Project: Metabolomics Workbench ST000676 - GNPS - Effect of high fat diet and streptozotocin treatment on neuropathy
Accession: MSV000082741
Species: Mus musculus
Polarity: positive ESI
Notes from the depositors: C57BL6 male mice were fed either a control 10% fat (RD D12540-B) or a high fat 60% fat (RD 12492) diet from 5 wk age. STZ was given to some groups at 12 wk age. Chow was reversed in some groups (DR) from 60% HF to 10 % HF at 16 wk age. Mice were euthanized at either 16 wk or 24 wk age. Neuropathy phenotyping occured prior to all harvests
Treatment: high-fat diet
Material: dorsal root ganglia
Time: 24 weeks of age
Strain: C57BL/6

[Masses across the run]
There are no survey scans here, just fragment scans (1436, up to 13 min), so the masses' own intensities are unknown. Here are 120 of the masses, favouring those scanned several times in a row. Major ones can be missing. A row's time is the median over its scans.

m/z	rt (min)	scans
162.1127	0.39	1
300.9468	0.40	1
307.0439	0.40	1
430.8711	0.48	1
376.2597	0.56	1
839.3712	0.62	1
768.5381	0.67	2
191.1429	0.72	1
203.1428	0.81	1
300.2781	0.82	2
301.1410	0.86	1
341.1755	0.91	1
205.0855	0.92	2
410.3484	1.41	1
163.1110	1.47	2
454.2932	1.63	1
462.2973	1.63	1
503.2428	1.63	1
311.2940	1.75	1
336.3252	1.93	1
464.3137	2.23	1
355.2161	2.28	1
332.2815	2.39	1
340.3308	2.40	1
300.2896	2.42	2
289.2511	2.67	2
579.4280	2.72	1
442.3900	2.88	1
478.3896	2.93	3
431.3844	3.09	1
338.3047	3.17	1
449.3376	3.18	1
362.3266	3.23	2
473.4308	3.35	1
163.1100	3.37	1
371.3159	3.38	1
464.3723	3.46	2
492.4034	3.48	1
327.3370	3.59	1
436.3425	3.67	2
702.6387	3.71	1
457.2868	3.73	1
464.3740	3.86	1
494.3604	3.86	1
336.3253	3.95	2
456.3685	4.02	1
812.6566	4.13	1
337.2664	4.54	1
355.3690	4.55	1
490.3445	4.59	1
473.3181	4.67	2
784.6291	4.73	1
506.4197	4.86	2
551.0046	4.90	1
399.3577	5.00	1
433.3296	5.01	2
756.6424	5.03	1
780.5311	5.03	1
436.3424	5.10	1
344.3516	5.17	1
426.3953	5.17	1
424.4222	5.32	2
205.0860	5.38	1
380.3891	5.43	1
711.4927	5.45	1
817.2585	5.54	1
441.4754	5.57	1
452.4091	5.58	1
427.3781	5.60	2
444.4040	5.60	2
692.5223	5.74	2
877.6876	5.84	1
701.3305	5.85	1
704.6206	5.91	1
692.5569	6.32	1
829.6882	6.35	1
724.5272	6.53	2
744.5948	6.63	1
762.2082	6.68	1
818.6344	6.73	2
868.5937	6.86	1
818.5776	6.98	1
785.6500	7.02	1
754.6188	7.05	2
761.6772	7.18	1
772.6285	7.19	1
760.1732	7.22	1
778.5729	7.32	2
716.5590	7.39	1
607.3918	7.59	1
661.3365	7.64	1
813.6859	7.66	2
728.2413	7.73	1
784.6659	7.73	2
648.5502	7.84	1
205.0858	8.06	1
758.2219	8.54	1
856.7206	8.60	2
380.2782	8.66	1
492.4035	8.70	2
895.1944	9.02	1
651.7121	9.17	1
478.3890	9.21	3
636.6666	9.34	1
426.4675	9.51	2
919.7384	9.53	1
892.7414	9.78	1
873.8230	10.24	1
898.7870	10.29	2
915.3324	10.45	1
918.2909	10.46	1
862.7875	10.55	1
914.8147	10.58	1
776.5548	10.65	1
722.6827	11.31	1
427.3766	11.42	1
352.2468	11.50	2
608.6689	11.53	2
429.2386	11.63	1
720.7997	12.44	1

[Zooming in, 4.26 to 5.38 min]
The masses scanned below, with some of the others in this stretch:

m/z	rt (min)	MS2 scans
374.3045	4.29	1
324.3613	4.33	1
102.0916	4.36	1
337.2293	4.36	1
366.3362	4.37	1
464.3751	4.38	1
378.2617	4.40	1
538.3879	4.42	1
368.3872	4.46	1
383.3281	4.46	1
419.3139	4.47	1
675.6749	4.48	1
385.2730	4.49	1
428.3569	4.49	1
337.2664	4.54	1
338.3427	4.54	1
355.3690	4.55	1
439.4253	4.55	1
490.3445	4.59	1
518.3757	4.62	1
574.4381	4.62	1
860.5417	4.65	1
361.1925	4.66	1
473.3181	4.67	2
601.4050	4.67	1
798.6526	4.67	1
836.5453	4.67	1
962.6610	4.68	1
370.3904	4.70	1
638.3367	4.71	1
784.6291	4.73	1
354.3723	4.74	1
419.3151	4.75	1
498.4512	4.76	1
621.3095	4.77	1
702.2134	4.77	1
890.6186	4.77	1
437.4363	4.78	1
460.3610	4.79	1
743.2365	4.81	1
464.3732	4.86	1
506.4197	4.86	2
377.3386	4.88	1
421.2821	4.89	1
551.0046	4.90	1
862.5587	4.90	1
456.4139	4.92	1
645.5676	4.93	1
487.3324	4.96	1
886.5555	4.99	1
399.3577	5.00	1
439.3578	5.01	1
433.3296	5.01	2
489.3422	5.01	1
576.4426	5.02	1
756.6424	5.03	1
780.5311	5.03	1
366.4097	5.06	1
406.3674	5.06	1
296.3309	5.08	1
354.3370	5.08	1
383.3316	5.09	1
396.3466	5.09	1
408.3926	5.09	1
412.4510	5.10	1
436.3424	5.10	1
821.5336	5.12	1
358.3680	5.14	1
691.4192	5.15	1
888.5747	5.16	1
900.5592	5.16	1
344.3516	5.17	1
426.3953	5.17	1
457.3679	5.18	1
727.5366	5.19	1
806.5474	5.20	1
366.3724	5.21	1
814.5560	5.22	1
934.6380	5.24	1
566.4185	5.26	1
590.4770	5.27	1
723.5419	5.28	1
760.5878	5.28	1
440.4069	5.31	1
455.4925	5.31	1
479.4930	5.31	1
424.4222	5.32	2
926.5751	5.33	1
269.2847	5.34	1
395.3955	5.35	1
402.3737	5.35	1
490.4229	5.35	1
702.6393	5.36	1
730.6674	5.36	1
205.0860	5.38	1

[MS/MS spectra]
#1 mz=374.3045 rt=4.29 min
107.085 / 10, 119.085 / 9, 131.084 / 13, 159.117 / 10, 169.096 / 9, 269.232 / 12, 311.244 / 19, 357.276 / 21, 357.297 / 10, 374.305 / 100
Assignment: Precursor loses NH3 to 357.276. Assigned ions: 357.276 C24H37O2+, 159.117 C12H15+. Tentative composition C24H40NO2+. Confidence 0.69.

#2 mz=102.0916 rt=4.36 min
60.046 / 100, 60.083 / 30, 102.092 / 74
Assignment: Tentative composition C5H12NO+.

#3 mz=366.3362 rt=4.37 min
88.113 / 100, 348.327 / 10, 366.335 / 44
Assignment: Fragment formulas: 348.327 C23H42NO+, 88.113 C5H14N+. Ion formula C23H44NO2+; adduct and structure open. Confidence 0.99.
Ranked candidates for C23H43NO2 [M+H]+: N-pentyl-11-[(2S,3R)-3-pentyloxiran-2-yl]undec-9-enamide, CCCCCNC(=O)CCCCCCCC=CCC1OC1CCCCC (0.25); something else (0.75)

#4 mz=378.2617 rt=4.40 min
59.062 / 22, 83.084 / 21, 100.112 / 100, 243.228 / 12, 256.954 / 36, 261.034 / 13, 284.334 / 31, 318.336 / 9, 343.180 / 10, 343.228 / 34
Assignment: Fragments with one fitting formula: 100.112 C6H14N+.

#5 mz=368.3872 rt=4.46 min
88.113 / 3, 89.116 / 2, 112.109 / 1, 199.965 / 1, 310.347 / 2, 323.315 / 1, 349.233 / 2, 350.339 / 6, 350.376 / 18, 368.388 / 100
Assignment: Precursor loses H2O to 350.376. Peaks explained: 350.376 C24H48N+, 310.347 C21H44N+. Likely formula C24H49NO ([M+H]+, ion C24H50NO+). Confidence 0.82.

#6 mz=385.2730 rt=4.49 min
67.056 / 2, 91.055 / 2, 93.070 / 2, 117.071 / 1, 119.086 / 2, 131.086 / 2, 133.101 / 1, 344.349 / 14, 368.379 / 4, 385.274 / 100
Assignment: Tentative composition C25H37O3+. A better scan would help confirm this.

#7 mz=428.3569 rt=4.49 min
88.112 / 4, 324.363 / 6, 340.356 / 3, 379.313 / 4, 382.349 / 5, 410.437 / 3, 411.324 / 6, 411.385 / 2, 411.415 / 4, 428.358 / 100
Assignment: Precursor loses CH2O2 to 382.349. Fragments with one fitting formula: 88.112 C5H14N+.

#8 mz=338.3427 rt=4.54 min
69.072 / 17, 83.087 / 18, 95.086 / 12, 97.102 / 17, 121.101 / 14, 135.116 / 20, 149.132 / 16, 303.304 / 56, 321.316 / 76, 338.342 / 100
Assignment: Neutral losses: H3N (ammonia) to 321.316. Lipid FA 22:1 amide (C22H43NO, [M+H]+), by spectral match.

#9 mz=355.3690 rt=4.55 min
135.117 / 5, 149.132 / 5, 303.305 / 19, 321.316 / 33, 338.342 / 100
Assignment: Comes out with scan 8, and the two masses fit one molecule, C22H43NO, as [M+H]+ there and [M+NH4]+ here. The ion is then C22H47N2O+.

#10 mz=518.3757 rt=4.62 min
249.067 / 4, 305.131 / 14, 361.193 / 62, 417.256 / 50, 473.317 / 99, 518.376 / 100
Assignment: Precursor loses C2H7N to 473.317. Candidate ion formulas, none certain: C31H53NO3P+, score 0.14.

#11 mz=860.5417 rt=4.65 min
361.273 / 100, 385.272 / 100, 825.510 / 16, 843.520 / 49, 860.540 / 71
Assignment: Peaks explained: 843.520 C48H76O10P+, 825.510 C48H74O9P+, 361.273 C23H37O3+. Tentative composition C48H79NO10P+.

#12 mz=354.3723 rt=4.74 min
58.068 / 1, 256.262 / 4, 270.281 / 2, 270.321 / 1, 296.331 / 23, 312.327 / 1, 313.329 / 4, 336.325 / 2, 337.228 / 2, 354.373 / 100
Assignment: Tentative composition C23H48NO+. A better scan would help confirm this. Confidence 0.89.

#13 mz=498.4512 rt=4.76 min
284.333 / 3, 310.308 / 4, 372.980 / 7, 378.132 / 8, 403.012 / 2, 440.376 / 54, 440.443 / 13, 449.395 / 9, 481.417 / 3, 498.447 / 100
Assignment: Peaks explained: 449.395 C29H53O3+, 440.443 C28H58NO2+, 440.376 C26H50NO4+. Tentative composition C30H60NO4+. Confidence 0.56.

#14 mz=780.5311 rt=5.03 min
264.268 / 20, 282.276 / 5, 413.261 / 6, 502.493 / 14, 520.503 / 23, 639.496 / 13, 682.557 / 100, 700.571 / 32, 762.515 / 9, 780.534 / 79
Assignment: Fragment formulas: 700.571 C40H78NO8+, 682.557 C40H76NO7+, 264.268 C18H34N+. Likely formula C40H77NO11S ([M+H]+, ion C40H78NO11S+). Confidence 0.96. Likely class: Sphingolipids.

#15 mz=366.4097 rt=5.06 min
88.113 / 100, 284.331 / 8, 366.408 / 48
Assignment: Fragments: 284.331 C19H42N+, 88.113 C5H14N+. Tentative composition C25H52N+. Confidence 0.59.

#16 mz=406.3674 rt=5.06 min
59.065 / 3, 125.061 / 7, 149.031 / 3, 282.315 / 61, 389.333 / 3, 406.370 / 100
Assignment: Likely formula C26H47NO2 ([M+H]+, ion C26H48NO2+). A better scan would help confirm this. Confidence 0.89.

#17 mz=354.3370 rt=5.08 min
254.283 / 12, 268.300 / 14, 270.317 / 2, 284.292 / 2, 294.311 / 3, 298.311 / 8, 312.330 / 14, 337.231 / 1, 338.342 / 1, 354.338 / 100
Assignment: Tentative composition C22H44NO2+. A better scan would help confirm this. Confidence 0.78.

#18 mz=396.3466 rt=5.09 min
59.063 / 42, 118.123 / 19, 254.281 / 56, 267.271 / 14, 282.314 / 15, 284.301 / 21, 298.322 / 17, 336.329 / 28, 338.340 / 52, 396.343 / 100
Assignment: Ion formula C24H46NO3+; adduct and structure open. A better scan would help confirm this.

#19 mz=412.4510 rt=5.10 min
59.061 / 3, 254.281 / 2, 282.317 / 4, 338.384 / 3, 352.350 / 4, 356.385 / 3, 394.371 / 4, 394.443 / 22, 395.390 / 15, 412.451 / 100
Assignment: Likely formula C27H57NO ([M+H]+, ion C27H58NO+).

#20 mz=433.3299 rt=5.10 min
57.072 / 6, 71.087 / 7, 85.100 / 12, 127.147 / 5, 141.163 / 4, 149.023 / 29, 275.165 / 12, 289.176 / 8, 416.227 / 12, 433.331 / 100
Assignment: Likely formula C27H44O4 ([M+H]+, ion C27H45O4+). Confidence 0.92. Likely class: Benzene and substituted derivatives. A better scan would help confirm this.

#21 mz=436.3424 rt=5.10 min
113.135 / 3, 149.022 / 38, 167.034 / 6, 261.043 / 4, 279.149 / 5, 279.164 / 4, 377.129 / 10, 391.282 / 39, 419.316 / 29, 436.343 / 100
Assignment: Precursor loses NH3 to 419.316, C2H7N to 391.282. Likely formula C26H42O4 ([M+NH4]+, ion C26H46NO4+). Confidence 0.88. Likely class: Benzene and substituted derivatives. A better scan would help confirm this.

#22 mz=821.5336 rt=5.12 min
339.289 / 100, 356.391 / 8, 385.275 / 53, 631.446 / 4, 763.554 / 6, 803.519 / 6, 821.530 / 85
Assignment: Fragments: 385.275 C25H37O3+, 339.289 C21H39O3+. Tentative composition C46H78O10P+.

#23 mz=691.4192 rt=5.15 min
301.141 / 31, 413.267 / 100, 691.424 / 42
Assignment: Tentative composition C40H60NaO8+. Confidence 0.65.

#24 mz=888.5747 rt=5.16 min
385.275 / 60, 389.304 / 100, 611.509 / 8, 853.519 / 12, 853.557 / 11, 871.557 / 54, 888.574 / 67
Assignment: Assigned ions: 389.304 C25H41O3+, 385.275 C25H37O3+. Tentative composition C50H83NO10P+.

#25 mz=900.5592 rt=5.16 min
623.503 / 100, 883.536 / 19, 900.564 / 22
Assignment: Precursor loses NH3 to 883.536. Likely formula C47H79O13P ([M+NH4]+, ion C47H83NO13P+). Confidence 0.90. Likely class: Glycerophospholipids.

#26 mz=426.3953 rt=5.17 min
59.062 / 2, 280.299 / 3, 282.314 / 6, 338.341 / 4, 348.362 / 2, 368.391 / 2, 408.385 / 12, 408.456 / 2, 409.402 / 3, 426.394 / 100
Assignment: Precursor loses H2O to 408.385. Likely formula C26H51NO3 ([M+H]+, ion C26H52NO3+). A better scan would help confirm this. Confidence 0.76.

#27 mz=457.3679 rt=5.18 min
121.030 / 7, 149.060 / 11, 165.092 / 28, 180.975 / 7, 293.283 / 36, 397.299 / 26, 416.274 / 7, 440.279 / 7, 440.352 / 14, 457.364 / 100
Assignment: Assigned ions: 293.283 C20H37O+, 165.092 C10H13O2+, 149.060 C9H9O2+. Ion formula C30H49O3+; adduct and structure open. Confidence 0.93.

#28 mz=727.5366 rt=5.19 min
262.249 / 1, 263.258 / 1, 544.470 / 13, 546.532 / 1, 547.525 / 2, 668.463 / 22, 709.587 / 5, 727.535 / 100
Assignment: Precursor loses C3H9N to 668.463. Fragments: 668.463 C35H68NNaO7P+, 262.249 C16H33NNa+. Probably SM 33:1;O3, C38H77N2O7P, as [M+Na]+. Confidence 0.83.

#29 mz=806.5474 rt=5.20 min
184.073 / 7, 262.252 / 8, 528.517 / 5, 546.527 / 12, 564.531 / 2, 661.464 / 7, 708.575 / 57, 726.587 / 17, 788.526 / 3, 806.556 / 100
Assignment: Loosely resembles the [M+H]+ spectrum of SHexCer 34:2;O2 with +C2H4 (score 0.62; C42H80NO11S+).

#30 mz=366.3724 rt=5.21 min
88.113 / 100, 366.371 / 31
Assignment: [M+H]+ of C24H47NO; a weak lead is N-pentylnonadec-9-enamide, CCCCCCCCCC=CCCCCCCCC(=O)NCCCCC or something close to it. A better scan would help confirm this. Confidence 0.50.
Ranked candidates for C24H47NO [M+H]+: N-pentylnonadec-9-enamide, CCCCCCCCCC=CCCCCCCCC(=O)NCCCCC (0.14); something else (0.86)

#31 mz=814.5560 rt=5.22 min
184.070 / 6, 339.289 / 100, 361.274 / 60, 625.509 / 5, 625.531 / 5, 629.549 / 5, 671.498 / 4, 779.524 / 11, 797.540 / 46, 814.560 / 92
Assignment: Assigned ions: 779.524 C44H76O9P+, 629.549 C41H73O4+, 361.274 C23H37O3+, 339.289 C21H39O3+. Likely formula C44H77O10P ([M+NH4]+, ion C44H81NO10P+). Confidence 0.98.

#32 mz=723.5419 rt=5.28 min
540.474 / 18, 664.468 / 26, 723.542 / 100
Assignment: Precursor loses C3H9N to 664.468. Tentatively the lipid SM 34:2;O2 (C39H77N2O6P, [M+Na]+). Confidence 0.56.

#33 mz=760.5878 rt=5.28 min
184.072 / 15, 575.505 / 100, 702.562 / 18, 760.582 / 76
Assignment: Tentative composition C42H83NO8P+. Confidence 0.82.

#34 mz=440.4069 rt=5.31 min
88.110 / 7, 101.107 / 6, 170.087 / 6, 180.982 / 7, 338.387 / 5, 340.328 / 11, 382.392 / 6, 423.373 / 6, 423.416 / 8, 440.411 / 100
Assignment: Tentative composition C27H54NO3+. A better scan would help confirm this.

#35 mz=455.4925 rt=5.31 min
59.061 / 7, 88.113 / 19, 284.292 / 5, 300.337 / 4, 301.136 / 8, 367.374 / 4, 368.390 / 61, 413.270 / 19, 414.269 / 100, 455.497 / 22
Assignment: Fragments with one fitting formula: 88.113 C5H14N+, 59.061 C2H7N2+.

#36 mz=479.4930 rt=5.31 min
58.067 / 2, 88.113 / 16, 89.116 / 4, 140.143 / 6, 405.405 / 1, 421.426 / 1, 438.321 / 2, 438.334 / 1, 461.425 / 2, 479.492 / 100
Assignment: Fragments with one fitting formula: 140.143 C9H18N+, 88.113 C5H14N+. Candidate ion formulas, none certain: C31H63N2O+, score 0.33.

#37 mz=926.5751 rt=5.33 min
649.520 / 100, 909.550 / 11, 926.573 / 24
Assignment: Lipid: PI 40:7 (C49H81O13P, [M+NH4]+).

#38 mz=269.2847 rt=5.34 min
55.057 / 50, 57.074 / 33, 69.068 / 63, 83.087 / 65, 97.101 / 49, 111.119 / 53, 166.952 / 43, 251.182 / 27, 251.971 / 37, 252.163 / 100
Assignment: Tentative composition C18H37O+.

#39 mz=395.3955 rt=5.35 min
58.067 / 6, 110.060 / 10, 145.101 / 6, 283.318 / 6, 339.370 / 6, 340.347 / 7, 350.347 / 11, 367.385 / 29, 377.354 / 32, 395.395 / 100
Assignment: Fragments with one fitting formula: 145.101 C11H13+.

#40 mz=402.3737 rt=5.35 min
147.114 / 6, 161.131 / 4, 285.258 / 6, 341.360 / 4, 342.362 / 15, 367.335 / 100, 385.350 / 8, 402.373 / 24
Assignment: Peaks explained: 367.335 C27H43+, 285.258 C21H33+. Ion formula C27H48NO+; adduct and structure open. Confidence 0.98. Likely class: Steroids and steroid derivatives.

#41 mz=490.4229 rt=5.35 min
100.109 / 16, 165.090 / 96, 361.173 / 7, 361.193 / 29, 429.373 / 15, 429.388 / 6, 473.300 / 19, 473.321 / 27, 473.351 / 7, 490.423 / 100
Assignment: Tentative composition C31H56NO3+. A better scan would help confirm this. Confidence 0.87.

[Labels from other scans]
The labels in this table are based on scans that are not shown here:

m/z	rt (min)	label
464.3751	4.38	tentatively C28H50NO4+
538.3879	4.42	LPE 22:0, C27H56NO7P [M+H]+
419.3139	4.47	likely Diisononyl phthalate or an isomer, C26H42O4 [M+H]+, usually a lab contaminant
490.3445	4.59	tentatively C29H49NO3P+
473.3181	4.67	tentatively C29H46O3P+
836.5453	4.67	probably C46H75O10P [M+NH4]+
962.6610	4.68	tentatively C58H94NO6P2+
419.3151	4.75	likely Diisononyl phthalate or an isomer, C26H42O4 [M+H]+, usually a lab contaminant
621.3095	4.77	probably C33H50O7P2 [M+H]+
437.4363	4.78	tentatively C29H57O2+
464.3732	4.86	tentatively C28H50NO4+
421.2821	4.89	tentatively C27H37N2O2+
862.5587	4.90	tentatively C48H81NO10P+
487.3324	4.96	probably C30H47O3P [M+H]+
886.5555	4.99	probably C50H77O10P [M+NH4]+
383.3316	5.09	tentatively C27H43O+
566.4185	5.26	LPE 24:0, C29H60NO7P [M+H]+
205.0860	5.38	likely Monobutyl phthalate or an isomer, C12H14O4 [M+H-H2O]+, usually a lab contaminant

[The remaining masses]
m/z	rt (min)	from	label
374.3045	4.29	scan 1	tentatively C24H40NO2+
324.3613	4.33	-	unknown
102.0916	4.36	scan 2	tentatively C5H12NO+
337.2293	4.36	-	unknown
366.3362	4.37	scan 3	C23H44NO2+
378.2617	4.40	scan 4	unknown
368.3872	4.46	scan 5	probably C24H49NO [M+H]+
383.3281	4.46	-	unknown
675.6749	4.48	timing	probably [2M+H]+ of the molecule that gives 338.3427 (putatively FA 22:1 amide), usually a lab contaminant
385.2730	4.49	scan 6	tentatively C25H37O3+
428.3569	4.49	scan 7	unknown
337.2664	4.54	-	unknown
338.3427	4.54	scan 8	putatively FA 22:1 amide, C22H43NO [M+H]+, usually a lab contaminant
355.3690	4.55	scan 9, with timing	probably [M+NH4]+ of the molecule that gives 338.3427 (putatively FA 22:1 amide), usually a lab contaminant
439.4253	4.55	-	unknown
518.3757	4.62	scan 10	unknown
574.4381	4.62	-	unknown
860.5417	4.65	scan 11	tentatively C48H79NO10P+
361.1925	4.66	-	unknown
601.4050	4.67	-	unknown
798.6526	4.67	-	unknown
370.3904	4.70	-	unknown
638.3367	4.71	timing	probably [M+NH4]+ of the molecule that gives 621.3095 (C33H50O7P2)
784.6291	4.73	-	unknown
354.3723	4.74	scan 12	tentatively C23H48NO+
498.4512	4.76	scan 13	tentatively C30H60NO4+
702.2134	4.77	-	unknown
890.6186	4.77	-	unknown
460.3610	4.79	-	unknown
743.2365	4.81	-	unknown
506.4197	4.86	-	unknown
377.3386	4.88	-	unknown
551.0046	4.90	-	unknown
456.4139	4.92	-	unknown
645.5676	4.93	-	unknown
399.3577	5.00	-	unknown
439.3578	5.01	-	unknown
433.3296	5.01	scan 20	probably C27H44O4 [M+H]+
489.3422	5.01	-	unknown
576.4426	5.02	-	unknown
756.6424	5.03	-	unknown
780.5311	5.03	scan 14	probably C40H77NO11S [M+H]+
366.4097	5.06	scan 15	tentatively C25H52N+
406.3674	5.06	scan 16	probably C26H47NO2 [M+H]+
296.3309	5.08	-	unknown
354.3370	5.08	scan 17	tentatively C22H44NO2+
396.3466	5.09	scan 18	probably C24H46NO3+
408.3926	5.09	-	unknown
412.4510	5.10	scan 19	probably C27H57NO [M+H]+
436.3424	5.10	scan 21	probably C26H42O4 [M+NH4]+
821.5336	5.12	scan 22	tentatively C46H78O10P+
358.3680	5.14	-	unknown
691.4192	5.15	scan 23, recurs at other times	tentatively C40H60NaO8+ (perhaps background, or a peak's tail)
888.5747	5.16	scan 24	tentatively C50H83NO10P+
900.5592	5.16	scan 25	probably C47H79O13P [M+NH4]+
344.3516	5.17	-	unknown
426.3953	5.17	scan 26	probably C26H51NO3 [M+H]+
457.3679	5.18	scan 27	C30H49O3+
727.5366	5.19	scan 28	likely SM 33:1;O3, C38H77N2O7P [M+Na]+
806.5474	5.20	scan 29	unknown
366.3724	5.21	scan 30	tentatively N-pentylnonadec-9-enamide or an isomer, C24H47NO [M+H]+
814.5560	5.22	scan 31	probably C44H77O10P [M+NH4]+
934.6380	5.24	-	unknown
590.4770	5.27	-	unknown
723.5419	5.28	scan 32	tentatively SM 34:2;O2, C39H77N2O6P [M+Na]+
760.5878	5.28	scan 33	tentatively C42H83NO8P+
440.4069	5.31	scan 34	tentatively C27H54NO3+
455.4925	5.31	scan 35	unknown
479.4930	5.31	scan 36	unknown
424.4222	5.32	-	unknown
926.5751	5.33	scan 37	PI 40:7, C49H81O13P [M+NH4]+
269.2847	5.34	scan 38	tentatively C18H37O+
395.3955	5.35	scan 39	unknown
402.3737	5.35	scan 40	C27H48NO+
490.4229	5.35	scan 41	tentatively C31H56NO3+
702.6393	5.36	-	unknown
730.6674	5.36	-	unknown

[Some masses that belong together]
- At 4.54 min, 3 masses probably come from one molecule, putatively FA 22:1 amide (C22H43NO), usually a lab contaminant: 338.3427 [M+H]+, 355.3690 [M+NH4]+ and 675.6749 [2M+H]+.
- At 4.77 min, 2 masses probably come from one molecule, C33H50O7P2: 621.3095 [M+H]+ and 638.3367 [M+NH4]+.